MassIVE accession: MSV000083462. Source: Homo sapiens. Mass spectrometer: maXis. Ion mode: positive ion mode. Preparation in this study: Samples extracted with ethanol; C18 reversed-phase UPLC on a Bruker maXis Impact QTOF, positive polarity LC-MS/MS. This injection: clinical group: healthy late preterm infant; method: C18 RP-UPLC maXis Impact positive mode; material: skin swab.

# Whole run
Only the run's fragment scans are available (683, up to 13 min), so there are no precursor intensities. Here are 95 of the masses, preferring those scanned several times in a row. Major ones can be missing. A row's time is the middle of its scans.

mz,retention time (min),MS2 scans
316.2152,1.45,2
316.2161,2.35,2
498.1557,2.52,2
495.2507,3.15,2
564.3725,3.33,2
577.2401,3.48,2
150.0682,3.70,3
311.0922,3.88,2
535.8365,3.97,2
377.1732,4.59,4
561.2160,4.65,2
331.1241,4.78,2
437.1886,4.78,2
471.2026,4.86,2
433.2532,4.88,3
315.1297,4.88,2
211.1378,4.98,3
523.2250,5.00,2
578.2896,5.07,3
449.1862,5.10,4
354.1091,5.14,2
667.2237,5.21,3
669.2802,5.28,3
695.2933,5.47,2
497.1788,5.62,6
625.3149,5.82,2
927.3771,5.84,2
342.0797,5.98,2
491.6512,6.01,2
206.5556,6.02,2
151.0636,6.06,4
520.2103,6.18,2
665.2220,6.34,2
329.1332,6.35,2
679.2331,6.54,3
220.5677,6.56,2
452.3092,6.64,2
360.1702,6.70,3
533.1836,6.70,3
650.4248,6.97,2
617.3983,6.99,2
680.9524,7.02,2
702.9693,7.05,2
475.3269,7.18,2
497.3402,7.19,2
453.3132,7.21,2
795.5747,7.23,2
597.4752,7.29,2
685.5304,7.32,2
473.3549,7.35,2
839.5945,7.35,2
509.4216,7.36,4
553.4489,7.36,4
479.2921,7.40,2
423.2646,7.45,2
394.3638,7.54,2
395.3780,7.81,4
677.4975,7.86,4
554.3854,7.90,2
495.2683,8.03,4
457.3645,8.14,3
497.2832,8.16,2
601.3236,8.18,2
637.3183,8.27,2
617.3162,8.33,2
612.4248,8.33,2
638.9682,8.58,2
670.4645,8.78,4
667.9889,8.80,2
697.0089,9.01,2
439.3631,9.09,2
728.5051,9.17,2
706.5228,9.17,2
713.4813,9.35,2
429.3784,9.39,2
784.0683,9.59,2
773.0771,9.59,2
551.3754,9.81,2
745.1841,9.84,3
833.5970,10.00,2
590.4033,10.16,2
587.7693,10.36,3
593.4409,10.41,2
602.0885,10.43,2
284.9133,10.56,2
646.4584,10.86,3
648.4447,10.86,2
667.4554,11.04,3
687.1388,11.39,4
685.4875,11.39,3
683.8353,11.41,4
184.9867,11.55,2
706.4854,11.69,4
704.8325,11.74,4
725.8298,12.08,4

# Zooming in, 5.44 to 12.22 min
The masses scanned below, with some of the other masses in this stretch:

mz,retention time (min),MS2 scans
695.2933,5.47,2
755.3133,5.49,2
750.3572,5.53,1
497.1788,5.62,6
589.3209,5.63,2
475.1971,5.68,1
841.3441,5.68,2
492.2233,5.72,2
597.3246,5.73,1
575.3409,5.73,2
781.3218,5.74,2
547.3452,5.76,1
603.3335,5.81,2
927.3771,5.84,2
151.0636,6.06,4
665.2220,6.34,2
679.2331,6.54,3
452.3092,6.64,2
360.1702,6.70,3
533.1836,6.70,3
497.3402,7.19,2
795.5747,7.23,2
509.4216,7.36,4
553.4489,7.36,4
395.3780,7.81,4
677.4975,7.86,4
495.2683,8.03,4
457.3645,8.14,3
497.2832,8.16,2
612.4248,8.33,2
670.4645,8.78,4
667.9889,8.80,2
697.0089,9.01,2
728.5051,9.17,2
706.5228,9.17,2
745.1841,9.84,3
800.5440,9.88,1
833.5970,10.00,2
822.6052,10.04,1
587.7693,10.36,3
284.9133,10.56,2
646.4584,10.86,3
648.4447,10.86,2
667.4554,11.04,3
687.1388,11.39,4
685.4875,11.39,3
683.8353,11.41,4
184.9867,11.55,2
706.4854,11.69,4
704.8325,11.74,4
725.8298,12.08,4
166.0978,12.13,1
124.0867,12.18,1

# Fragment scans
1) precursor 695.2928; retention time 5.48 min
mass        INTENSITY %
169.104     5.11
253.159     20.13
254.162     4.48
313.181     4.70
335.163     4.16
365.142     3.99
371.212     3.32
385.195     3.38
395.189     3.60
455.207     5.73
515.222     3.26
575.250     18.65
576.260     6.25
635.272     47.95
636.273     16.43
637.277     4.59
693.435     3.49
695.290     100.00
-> Likely formula C32H48O15 ([M+Na]+, ion C32H48NaO15+). A better scan would help confirm this. (p = 0.71).
Assigned peaks:
- m/z 695.290 precursor
- m/z 515.222 C26H36NaO9+

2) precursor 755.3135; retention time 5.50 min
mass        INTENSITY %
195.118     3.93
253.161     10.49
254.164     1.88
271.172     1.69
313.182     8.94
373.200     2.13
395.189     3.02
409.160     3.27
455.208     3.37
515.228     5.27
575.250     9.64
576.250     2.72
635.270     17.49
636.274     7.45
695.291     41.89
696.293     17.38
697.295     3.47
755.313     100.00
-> Ion formula probably C34H52NaO17+. (p = 0.67).
Assigned peaks:
- m/z 755.313 precursor
- m/z 695.291 C32H48NaO15+
- m/z 575.250 C28H40NaO11+
- m/z 271.172 C18H23O2+
- m/z 253.161 C18H21O+
- m/z 195.118 C15H15+

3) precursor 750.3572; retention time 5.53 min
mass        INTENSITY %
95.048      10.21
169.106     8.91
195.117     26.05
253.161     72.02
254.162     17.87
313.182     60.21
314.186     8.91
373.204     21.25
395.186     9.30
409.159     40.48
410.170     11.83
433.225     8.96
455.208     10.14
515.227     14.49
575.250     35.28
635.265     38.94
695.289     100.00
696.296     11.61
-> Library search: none. No formula scored well.

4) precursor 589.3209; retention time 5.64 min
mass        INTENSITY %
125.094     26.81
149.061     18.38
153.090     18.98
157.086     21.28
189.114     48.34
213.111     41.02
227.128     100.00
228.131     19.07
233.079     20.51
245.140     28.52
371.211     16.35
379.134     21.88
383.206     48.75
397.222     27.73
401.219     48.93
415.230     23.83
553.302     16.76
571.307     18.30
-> Ion formula probably C29H49O12+.
Assigned peaks:
- m/z 571.307 C29H47O11+
- m/z 553.302 C29H45O10+
- m/z 415.230 C21H35O8+
- m/z 401.219 C20H33O8+
- m/z 397.222 C21H33O7+
- m/z 383.206 C20H31O7+
- m/z 371.211 C19H31O7+
- m/z 245.140 C12H21O5+
- m/z 233.079 C13H13O4+
- m/z 227.128 C12H19O4+
- m/z 213.111 C11H17O4+
- m/z 189.114 C9H17O4+
- m/z 157.086 C8H13O3+
- m/z 153.090 C9H13O2+
- m/z 149.061 C9H9O2+

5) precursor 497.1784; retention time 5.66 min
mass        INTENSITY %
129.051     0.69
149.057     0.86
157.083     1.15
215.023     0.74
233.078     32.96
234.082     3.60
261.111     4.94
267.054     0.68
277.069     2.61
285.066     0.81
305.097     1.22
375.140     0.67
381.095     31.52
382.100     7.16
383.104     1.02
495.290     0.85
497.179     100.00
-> Likely formula C25H30O9 ([M+Na]+, ion C25H30NaO9+). (p = 0.92). Class: Benzene and substituted derivatives.
Assigned peaks:
- m/z 497.179 precursor
- m/z 381.095 C19H18NaO7+
- m/z 233.078 C11H14NaO4+

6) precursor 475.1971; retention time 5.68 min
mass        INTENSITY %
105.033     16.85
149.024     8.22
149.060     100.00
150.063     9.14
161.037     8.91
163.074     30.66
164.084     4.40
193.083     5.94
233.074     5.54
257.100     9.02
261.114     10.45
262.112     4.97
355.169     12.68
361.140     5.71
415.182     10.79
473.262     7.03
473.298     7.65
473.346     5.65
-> Elutes with scan 5, and together they fit one molecule, C25H30O9, as [M+Na]+ there and [M+H]+ here. That would make the ion C25H31O9+.
Assigned peaks:
- m/z 361.140 C23H21O4+
- m/z 261.114 C15H17O4+
- m/z 257.100 C12H17O6+
- m/z 163.074 C10H11O2+
- m/z 149.060 C9H9O2+
- m/z 149.024 C8H5O3+
- m/z 105.033 C7H5O+

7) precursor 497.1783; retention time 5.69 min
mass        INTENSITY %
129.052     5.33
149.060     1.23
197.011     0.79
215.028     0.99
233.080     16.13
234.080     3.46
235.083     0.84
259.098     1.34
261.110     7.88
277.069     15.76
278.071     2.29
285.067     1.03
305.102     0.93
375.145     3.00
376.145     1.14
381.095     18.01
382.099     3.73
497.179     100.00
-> Likely formula C25H30O9 ([M+Na]+, ion C25H30NaO9+). (p = 0.90). Class: Benzene and substituted derivatives.
Assigned peaks:
- m/z 497.179 precursor
- m/z 381.095 C19H18NaO7+
- m/z 259.098 C15H15O4+
- m/z 149.060 C9H9O2+
- m/z 129.052 C4H10NaO3+

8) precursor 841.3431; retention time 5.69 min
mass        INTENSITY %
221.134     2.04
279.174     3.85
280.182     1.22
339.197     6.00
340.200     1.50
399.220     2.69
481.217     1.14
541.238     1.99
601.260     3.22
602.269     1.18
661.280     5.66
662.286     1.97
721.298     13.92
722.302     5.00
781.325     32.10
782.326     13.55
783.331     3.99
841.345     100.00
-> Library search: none. No formula scored well. Losses from the precursor: C2H4O2 to 781.325, C6H12O6 to 661.280.

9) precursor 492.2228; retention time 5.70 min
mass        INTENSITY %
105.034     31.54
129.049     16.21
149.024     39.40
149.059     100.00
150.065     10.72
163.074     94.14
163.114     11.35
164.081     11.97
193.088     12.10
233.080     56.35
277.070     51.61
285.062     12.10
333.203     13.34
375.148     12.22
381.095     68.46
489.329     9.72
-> Likely formula C25H30O9 ([M+NH4]+, ion C25H34NO9+). (p = 0.84). Class: Benzene and substituted derivatives. This ion alone may not settle the call.
Assigned peaks:
- m/z 333.203 C20H29O4+
- m/z 285.062 C12H13O8+
- m/z 277.070 C14H13O6+
- m/z 233.080 C13H13O4+
- m/z 193.088 C11H13O3+
- m/z 163.114 C11H15O+
- m/z 163.074 C10H11O2+
- m/z 149.059 C9H9O2+
- m/z 149.024 C8H5O3+
- m/z 105.034 C7H5O+

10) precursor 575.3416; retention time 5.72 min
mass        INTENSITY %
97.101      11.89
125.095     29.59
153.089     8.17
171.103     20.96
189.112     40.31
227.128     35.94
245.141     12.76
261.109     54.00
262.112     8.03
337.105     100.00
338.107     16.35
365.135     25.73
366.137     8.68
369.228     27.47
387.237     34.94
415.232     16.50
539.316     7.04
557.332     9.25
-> Ion formula probably C29H51O11+. (p = 0.72).
Assigned peaks:
- m/z 557.332 C29H49O10+
- m/z 415.232 C21H35O8+
- m/z 387.237 C20H35O7+
- m/z 369.228 C20H33O6+
- m/z 245.141 C12H21O5+
- m/z 227.128 C12H19O4+
- m/z 189.112 C9H17O4+
- m/z 171.103 C9H15O3+
- m/z 125.095 C8H13O+
- m/z 97.101 C7H13+

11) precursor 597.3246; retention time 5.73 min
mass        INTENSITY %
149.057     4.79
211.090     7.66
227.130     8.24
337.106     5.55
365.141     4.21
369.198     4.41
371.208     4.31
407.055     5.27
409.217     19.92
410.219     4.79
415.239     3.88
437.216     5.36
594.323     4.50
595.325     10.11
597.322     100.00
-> Ion formula probably C29H50NaO11+.
Assigned peaks:
- m/z 597.322 precursor
- m/z 437.216 C21H34NaO8+
- m/z 409.217 C20H34NaO7+
- m/z 227.130 C12H19O4+
- m/z 149.057 C7H10NaO2+

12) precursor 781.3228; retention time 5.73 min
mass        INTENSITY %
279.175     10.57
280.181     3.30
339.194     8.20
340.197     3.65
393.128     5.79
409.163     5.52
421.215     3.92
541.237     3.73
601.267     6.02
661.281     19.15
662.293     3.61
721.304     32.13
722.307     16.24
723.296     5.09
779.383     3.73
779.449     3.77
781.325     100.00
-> Ion formula probably C36H54NaO17+. (p = 0.58).
Assigned peaks:
- m/z 781.325 precursor
- m/z 721.304 C34H50NaO15+

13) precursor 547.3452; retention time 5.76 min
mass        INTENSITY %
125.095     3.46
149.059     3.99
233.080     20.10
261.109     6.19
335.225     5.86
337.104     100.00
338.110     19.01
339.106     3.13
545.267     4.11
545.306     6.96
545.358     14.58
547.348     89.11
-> Ion formula probably C28H51O10+. A better scan would help confirm this. Some main peaks are unassigned, so the spectrum may be mixed.

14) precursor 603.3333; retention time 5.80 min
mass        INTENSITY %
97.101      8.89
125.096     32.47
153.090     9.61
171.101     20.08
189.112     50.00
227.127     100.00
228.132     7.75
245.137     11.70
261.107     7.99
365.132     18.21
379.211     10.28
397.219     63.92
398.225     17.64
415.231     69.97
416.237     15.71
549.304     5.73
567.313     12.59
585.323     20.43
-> Ion formula probably C30H51O12+. This ion alone may not settle the call. (p = 0.84).
Assigned peaks:
- m/z 585.323 C30H49O11+
- m/z 567.313 C30H47O10+
- m/z 549.304 C30H45O9+
- m/z 415.231 C21H35O8+
- m/z 397.219 C21H33O7+
- m/z 379.211 C21H31O6+
- m/z 245.137 C12H21O5+
- m/z 227.127 C12H19O4+
- m/z 189.112 C9H17O4+
- m/z 171.101 C9H15O3+
- m/z 153.090 C9H13O2+
- m/z 125.096 C8H13O+
- m/z 97.101 C7H13+

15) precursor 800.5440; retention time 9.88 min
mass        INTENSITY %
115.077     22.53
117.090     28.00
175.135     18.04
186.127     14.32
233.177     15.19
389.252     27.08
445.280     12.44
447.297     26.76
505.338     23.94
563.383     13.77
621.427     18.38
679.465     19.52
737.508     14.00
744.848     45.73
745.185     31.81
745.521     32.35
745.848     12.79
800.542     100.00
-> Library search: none. No formula scored well.

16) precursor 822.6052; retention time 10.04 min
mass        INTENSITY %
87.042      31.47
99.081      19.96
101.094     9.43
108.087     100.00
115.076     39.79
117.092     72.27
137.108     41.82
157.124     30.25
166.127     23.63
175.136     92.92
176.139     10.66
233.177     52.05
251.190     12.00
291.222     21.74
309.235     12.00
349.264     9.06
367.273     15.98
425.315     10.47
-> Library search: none. No formula scored well. Low-mass fragments fit 157.124 C9H17O2+, 137.108 C8H13N2+.

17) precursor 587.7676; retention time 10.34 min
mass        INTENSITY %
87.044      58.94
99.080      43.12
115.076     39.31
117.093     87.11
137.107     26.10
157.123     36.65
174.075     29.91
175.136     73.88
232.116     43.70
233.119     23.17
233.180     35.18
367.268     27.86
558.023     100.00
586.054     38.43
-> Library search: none. No formula scored well. Low-mass fragments fit 117.093 C6H13O2+, 87.044 C4H7O2+.

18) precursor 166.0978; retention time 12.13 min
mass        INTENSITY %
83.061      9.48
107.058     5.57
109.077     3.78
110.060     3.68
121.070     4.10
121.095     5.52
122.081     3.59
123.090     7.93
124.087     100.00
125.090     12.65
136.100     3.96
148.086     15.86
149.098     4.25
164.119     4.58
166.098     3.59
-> Likely formula C8H11N3O ([M+H]+, ion C8H12N3O+). (p = 0.94). Class: Organonitrogen compounds.
Chance of each structure for C8H11N3O [M+H]+:
- N-(4,6-dimethylpyrimidin-2-yl)acetamide, CC(=O)Nc1nc(C)cc(C)n1: 5%
- N-(2,5-dimethylpyrimidin-4-yl)acetamide, CC(=O)Nc1nc(C)ncc1C (in silico): 5%
- other: 90%
Assigned peaks:
- m/z 166.098 precursor
- m/z 148.086 C8H10N3+
- m/z 124.087 C6H10N3+
- m/z 123.090 C7H11N2+
- m/z 83.061 C4H7N2+

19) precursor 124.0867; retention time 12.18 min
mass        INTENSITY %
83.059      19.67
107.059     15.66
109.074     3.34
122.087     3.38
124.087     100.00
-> Composition C6H10N3+; not identified further. (p = 1.00). Class: Diazines.
Assigned peaks:
- m/z 124.087 precursor
- m/z 107.059 C6H7N2+
- m/z 83.059 C4H7N2+

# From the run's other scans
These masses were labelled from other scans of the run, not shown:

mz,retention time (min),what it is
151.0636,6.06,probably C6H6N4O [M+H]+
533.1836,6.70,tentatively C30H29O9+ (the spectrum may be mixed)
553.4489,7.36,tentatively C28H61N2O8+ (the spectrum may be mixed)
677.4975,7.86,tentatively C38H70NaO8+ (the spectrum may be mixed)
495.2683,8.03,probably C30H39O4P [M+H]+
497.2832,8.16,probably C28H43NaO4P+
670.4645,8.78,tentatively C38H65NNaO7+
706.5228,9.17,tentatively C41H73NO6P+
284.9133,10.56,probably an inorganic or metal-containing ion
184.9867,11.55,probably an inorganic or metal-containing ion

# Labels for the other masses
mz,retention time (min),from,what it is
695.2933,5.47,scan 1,probably C32H48O15 [M+Na]+
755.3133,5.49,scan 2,tentatively C34H52NaO17+
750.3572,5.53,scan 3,no label
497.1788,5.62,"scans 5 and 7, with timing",probably [M+Na]+ of the molecule that gives 475.1971 (C25H30O9)
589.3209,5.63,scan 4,tentatively C29H49O12+
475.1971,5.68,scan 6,probably C25H30O9 [M+H]+
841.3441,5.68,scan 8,no label
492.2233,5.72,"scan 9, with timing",probably [M+NH4]+ of the molecule that gives 475.1971 (C25H30O9)
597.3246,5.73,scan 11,tentatively C29H50NaO11+
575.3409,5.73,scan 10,tentatively C29H51O11+
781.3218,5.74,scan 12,tentatively C36H54NaO17+
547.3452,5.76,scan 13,tentatively C28H51O10+ (the spectrum may be mixed)
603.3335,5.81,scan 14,tentatively C30H51O12+
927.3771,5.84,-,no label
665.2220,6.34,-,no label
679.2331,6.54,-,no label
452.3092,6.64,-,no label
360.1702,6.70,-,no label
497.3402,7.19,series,"likely an ethoxylated polymer, one of a series with steps of C2H4O"
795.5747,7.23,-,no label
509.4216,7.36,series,"likely an ethoxylated polymer, one of a series with steps of C2H4O"
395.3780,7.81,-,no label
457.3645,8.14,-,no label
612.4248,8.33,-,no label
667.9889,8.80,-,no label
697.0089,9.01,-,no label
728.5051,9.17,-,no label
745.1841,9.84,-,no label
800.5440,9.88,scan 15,no label
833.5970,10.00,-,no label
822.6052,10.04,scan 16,no label
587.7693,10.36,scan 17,no label
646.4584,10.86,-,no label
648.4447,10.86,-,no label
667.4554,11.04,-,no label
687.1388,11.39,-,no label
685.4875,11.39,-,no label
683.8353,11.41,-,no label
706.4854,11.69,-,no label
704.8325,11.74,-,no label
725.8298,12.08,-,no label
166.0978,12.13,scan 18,probably C8H11N3O [M+H]+
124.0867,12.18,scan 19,C6H10N3+

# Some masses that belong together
- At 5.68 min, 3 masses probably come from one molecule, C25H30O9: 475.1971 [M+H]+, 497.1788 [M+Na]+ and 492.2233 [M+NH4]+.